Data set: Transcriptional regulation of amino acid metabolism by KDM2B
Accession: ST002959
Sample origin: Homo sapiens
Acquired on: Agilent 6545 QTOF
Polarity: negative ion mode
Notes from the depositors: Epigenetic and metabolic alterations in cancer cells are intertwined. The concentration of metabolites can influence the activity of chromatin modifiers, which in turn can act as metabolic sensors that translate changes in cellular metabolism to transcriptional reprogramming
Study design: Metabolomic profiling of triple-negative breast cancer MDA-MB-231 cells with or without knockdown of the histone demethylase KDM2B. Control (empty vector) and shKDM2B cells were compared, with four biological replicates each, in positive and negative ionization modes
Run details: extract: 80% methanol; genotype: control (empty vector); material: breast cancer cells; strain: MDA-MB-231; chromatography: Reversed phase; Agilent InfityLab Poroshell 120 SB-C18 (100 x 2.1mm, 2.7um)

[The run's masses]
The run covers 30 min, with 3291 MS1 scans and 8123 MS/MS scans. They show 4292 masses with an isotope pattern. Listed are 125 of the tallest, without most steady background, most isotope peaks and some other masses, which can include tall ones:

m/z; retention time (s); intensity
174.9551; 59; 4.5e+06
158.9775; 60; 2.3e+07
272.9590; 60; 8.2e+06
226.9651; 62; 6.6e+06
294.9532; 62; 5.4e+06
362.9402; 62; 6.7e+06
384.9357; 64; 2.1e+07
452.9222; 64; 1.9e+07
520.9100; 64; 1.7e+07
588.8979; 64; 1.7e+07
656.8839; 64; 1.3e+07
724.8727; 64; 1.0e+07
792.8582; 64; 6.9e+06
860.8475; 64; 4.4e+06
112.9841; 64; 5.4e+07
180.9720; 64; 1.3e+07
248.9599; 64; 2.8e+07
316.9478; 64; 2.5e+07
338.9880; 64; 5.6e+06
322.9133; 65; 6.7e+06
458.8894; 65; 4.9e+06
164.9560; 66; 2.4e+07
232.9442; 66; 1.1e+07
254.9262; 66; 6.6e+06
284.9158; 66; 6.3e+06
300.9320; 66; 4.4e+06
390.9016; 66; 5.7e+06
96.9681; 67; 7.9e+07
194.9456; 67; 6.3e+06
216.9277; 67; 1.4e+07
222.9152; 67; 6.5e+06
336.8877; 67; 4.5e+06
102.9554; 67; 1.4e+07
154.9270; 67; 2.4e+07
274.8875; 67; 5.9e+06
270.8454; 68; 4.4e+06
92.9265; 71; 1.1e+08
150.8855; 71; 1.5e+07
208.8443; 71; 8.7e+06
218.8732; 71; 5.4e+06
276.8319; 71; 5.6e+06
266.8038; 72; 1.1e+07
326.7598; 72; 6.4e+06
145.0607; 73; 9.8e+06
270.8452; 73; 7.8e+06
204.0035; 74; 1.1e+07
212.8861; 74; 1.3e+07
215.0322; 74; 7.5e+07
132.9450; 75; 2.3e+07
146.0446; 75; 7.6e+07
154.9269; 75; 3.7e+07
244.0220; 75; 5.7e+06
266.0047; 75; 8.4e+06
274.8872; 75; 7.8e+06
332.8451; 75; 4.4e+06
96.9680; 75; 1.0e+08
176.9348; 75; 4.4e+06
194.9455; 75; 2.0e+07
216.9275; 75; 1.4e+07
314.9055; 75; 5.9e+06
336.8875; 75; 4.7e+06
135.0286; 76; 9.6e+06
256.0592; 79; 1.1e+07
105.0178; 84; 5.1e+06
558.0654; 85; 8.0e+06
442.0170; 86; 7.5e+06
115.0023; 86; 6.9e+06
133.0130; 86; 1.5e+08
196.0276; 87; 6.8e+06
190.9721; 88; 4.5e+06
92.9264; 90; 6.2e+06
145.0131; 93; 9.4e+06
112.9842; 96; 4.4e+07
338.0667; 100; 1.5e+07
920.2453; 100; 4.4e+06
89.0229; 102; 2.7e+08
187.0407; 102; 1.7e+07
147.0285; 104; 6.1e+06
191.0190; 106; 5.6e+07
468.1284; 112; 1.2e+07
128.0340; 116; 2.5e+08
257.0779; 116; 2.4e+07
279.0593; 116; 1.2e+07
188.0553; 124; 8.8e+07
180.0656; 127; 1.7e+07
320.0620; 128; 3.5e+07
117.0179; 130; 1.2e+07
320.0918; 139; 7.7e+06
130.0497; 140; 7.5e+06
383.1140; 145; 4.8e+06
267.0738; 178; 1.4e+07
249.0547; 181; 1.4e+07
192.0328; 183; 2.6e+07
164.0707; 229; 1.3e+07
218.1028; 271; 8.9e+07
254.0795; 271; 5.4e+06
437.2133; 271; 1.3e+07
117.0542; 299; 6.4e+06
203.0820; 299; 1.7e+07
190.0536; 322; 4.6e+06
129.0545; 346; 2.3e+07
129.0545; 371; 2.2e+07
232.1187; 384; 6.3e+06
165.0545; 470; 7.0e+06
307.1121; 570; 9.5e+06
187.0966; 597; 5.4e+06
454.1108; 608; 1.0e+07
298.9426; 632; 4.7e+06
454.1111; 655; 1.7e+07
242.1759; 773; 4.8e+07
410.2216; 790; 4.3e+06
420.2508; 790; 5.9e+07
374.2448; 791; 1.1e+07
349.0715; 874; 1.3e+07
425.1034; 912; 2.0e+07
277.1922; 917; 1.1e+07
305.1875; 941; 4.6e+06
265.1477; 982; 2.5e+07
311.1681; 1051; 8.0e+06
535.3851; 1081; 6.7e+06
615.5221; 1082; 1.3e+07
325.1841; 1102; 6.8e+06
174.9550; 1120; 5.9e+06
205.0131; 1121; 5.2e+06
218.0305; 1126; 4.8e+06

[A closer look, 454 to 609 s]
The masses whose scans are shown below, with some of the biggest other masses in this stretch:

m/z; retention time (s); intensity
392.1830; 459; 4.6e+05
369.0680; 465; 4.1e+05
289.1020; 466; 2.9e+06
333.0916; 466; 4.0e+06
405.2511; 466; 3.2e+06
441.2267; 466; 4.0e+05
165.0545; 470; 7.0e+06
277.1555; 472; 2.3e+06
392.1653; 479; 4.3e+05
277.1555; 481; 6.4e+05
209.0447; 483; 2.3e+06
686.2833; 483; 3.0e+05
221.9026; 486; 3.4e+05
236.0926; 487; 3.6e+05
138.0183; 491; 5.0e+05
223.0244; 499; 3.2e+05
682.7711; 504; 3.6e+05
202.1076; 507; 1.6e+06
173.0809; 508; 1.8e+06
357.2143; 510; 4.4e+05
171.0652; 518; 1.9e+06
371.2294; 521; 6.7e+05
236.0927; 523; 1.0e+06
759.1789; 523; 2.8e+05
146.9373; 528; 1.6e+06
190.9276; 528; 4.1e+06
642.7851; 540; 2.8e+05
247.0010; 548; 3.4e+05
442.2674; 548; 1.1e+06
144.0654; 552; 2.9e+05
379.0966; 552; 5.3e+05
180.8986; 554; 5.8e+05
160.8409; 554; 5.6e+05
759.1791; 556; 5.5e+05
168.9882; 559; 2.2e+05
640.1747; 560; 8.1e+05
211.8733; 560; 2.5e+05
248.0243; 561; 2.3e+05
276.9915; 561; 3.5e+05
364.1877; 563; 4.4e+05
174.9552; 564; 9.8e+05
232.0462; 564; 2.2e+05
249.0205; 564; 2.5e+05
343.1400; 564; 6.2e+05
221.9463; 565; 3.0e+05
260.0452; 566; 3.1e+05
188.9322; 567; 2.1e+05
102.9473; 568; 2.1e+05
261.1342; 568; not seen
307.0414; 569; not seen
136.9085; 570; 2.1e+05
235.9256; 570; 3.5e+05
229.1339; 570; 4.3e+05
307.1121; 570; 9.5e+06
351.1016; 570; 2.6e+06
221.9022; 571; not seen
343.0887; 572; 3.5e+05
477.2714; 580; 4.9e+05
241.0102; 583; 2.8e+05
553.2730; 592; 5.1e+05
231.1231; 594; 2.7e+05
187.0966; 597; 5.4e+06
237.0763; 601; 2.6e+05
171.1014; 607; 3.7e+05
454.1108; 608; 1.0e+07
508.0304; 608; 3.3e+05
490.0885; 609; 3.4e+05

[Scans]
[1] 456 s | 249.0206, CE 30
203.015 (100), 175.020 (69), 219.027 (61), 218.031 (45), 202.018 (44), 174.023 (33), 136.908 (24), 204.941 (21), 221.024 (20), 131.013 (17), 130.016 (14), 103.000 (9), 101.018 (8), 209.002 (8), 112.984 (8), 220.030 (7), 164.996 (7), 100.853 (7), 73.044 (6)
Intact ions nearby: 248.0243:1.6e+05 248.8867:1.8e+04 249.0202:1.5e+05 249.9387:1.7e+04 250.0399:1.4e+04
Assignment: Neutral losses: CO to 221.024, C2H2O3 to 175.020.

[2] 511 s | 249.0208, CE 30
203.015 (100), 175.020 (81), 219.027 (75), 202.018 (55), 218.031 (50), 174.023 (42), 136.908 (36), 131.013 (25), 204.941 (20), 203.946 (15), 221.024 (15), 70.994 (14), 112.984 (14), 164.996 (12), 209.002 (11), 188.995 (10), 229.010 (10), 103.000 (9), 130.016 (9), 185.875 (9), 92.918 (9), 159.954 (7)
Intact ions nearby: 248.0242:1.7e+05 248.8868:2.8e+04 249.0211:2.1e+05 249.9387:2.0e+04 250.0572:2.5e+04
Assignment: Neutral losses: CO to 221.024, C2H2O3 to 175.020.

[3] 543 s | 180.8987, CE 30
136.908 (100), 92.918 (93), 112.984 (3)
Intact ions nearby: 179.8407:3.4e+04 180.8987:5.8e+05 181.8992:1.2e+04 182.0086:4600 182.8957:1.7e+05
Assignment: Reads as inorganic or metal-containing ion. Estimated probability 0.80.

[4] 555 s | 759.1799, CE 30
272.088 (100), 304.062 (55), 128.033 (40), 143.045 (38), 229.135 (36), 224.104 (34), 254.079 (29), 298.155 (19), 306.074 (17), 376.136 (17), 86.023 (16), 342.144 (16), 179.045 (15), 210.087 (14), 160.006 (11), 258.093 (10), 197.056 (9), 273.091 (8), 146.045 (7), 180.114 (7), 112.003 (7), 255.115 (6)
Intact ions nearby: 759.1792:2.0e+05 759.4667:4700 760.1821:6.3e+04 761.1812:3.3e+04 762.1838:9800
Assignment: No annotation.

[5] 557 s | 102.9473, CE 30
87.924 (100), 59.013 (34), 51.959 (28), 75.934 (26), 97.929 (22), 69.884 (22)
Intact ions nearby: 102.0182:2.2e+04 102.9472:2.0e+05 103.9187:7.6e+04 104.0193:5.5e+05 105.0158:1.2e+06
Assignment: Reads as inorganic or metal-containing ion. Estimated probability 0.65.

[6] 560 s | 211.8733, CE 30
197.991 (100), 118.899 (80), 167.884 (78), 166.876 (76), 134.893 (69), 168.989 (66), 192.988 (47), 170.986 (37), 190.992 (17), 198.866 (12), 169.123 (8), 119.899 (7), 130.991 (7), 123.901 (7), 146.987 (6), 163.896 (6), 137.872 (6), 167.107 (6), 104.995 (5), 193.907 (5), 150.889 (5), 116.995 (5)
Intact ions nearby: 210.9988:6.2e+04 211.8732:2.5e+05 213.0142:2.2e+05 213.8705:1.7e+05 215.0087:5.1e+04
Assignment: Reads as inorganic or metal-containing ion. Estimated probability 0.80.

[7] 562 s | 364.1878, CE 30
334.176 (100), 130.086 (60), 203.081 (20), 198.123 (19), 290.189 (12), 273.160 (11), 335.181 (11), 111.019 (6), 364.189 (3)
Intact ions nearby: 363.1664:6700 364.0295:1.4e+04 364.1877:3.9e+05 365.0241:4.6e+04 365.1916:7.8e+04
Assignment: Composition C18H26N3O5-; not identified further.

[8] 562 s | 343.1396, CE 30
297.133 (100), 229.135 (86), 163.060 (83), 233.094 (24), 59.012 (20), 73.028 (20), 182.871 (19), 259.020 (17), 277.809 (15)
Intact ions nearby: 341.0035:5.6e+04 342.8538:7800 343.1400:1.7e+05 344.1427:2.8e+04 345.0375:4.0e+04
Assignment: Ion formula probably C16H23O8-.

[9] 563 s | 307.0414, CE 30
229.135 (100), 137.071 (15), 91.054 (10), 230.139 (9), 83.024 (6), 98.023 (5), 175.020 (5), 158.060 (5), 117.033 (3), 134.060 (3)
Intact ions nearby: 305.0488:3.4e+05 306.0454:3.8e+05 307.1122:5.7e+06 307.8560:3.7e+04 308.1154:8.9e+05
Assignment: Unknown.

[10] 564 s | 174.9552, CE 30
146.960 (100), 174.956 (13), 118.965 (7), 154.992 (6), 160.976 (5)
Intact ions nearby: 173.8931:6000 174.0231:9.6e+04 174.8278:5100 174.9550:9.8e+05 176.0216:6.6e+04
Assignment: Probably not a sample metabolite as such: calcium adduct ion, CaC3H3O6-. A better scan would help confirm this. Estimated probability 0.86.

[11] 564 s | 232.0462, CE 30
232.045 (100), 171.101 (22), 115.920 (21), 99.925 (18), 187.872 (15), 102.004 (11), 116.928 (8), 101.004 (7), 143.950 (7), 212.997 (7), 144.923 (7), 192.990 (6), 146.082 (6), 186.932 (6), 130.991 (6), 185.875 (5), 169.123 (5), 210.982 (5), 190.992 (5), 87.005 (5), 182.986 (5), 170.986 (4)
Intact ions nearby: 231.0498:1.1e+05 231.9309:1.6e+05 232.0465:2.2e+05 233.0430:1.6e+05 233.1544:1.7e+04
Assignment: Ion formula probably C8H10NO7-. This spectrum alone may not be enough to confirm it.

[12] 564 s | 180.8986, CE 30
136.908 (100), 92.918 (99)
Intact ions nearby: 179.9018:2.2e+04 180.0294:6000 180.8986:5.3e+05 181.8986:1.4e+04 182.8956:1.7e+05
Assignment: Reads as inorganic or metal-containing ion. Estimated probability 0.80.

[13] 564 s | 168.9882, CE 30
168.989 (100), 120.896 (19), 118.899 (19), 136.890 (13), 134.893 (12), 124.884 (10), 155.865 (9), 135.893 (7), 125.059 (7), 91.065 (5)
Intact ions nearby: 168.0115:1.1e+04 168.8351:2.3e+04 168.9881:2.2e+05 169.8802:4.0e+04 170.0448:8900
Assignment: Reads as inorganic or metal-containing ion. Estimated probability 0.80.

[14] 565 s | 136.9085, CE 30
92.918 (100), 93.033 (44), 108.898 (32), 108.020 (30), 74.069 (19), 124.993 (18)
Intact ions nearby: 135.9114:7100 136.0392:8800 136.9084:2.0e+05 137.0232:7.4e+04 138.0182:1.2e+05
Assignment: Reads as inorganic or metal-containing ion. Estimated probability 0.80.

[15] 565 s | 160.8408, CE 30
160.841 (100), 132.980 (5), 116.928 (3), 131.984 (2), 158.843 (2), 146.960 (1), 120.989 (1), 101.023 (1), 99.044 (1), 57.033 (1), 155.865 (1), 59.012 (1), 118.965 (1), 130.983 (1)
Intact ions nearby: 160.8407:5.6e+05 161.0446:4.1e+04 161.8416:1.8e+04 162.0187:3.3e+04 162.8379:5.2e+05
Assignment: Reads as inorganic or metal-containing ion. Estimated probability 0.80.

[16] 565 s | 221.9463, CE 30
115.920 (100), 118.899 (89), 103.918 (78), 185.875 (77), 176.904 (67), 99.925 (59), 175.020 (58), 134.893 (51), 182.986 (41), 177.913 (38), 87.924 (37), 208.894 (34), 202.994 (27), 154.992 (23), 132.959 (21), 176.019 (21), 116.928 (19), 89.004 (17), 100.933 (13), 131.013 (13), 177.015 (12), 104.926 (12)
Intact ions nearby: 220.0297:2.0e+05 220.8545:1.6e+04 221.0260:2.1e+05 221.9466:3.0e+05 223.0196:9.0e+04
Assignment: Reads as inorganic or metal-containing ion. Estimated probability 0.80.

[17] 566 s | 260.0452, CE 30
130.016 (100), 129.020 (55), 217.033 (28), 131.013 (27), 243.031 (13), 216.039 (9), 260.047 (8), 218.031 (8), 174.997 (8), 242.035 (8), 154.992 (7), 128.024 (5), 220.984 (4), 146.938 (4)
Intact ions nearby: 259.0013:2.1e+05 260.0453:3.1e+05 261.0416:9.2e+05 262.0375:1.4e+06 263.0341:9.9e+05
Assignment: Not annotated.

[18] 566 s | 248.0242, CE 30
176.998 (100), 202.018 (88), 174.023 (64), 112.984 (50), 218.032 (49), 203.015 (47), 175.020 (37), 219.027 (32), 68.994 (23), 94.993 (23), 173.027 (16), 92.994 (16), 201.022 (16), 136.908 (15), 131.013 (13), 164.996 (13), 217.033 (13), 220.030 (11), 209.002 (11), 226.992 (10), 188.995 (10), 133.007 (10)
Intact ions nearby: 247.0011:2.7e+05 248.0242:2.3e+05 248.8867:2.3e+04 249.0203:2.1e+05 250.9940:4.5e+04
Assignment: Neutral losses: CH2O2 to 202.018, C2H2O3 to 174.023.

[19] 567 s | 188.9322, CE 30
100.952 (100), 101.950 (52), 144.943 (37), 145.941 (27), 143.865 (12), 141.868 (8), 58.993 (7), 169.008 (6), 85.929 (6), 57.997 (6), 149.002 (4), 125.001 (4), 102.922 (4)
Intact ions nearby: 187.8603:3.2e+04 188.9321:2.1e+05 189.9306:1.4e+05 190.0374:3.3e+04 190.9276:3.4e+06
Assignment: Reads as inorganic or metal-containing ion. Estimated probability 0.80.

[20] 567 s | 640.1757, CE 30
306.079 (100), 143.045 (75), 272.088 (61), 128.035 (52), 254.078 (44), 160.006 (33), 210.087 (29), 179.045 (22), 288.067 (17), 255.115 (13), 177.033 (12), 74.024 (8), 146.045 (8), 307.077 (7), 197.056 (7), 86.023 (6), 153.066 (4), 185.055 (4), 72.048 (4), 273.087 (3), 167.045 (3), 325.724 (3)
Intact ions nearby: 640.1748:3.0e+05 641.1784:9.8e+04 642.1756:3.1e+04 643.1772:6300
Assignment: No confident match or formula.

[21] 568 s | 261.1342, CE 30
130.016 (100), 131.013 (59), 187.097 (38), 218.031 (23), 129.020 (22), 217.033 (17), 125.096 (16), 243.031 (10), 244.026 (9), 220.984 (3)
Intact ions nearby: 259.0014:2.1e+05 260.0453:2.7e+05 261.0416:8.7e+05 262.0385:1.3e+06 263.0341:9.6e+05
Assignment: Ion formula probably C12H21O6-.

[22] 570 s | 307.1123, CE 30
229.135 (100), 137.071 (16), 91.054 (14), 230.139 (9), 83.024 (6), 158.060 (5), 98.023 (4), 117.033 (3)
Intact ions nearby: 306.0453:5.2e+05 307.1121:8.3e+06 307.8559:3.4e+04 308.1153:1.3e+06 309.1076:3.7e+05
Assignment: Composition C15H19N2O3S-; not identified further. A better scan would help confirm this.

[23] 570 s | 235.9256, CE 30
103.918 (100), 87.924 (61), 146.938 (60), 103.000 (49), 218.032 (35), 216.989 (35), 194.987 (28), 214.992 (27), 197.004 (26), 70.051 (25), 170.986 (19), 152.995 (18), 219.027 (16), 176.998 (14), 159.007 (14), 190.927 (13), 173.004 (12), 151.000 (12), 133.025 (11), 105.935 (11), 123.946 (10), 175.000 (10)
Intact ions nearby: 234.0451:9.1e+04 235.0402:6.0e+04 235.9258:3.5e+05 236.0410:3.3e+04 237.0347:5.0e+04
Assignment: Reads as inorganic or metal-containing ion. Estimated probability 0.80.

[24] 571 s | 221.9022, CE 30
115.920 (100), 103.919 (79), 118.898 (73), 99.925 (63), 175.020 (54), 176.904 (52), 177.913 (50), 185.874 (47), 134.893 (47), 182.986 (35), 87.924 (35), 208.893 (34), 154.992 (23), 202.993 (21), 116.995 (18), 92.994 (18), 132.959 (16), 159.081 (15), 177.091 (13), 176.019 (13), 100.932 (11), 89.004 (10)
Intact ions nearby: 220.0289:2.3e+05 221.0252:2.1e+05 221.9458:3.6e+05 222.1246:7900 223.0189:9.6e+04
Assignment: Reads as inorganic or metal-containing ion. Estimated probability 0.80.

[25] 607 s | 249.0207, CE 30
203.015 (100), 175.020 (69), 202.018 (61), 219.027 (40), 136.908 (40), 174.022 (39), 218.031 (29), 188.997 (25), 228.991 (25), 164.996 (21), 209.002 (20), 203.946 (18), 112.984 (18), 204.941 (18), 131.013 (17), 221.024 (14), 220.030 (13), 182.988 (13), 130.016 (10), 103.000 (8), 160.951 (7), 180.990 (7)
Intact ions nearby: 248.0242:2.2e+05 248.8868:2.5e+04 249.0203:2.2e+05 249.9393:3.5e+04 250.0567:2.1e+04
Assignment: Neutral losses: CO to 221.024, C2H2O3 to 175.020.

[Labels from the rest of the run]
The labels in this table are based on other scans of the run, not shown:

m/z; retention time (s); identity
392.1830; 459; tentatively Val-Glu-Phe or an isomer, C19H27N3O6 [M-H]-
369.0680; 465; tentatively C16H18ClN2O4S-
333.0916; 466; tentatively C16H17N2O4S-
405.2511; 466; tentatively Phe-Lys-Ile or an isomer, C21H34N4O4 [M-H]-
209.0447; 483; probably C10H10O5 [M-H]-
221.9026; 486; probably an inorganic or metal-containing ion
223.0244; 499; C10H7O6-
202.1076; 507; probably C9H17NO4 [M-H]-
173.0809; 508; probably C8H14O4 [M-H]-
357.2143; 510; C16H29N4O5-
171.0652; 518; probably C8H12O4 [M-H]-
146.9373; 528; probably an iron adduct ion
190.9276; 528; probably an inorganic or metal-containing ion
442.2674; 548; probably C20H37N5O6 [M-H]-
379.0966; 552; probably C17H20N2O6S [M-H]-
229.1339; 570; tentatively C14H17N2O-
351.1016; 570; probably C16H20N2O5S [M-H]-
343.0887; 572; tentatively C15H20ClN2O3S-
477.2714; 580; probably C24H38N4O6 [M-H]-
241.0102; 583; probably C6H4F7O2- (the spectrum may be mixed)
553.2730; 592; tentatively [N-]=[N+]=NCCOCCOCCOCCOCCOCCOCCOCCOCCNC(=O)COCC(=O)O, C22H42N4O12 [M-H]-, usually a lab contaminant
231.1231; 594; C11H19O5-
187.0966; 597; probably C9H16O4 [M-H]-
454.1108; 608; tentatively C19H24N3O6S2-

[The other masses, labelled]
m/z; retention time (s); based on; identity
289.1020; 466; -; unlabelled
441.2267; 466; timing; probably [M+Cl]- of the molecule that gives 405.2511 (tentatively Phe-Lys-Ile or an isomer)
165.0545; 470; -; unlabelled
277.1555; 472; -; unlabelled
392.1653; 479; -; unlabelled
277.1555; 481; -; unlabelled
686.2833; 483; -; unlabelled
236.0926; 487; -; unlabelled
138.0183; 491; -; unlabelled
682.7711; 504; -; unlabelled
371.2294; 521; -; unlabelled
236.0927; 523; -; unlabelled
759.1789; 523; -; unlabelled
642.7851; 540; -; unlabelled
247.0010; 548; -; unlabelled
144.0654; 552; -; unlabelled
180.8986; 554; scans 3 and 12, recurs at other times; probably an inorganic or metal-containing ion (perhaps background, or a peak's tail)
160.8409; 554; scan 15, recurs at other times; probably an inorganic or metal-containing ion (perhaps background, or a peak's tail)
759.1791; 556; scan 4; unlabelled
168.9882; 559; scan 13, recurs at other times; probably an inorganic or metal-containing ion (perhaps background, or a peak's tail)
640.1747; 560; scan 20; unlabelled
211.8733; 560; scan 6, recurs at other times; probably an inorganic or metal-containing ion (perhaps background, or a peak's tail)
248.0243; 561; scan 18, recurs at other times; unlabelled (perhaps background, or a peak's tail)
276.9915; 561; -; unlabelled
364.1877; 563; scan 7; probably C18H26N3O5-
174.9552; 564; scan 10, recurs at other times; probably a calcium adduct ion (perhaps background, or a peak's tail)
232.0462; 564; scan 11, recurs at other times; tentatively C8H10NO7- (perhaps background, or a peak's tail)
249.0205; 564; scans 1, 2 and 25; unlabelled
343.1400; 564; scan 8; tentatively C16H23O8-
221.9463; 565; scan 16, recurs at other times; probably an inorganic or metal-containing ion (perhaps background, or a peak's tail)
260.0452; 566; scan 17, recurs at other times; unlabelled (perhaps background, or a peak's tail)
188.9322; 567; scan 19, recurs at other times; probably an inorganic or metal-containing ion (perhaps background, or a peak's tail)
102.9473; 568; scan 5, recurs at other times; probably an inorganic or metal-containing ion (perhaps background, or a peak's tail)
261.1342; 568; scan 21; tentatively C12H21O6- (not in the survey scan, so doubtful)
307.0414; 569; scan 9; unlabelled
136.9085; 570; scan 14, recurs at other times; probably an inorganic or metal-containing ion (perhaps background, or a peak's tail)
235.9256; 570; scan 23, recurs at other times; probably an inorganic or metal-containing ion (perhaps background, or a peak's tail)
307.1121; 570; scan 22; probably C15H19N2O3S-
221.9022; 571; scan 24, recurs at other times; probably an inorganic or metal-containing ion (not in the survey scan, so doubtful) (perhaps background, or a peak's tail)
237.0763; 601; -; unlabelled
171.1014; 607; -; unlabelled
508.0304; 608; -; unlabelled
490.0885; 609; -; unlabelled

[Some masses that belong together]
- At 466 s, 2 masses probably come from one molecule, tentatively Phe-Lys-Ile or an isomer (C21H34N4O4): 405.2511 [M-H]- and 441.2267 [M+Cl]-.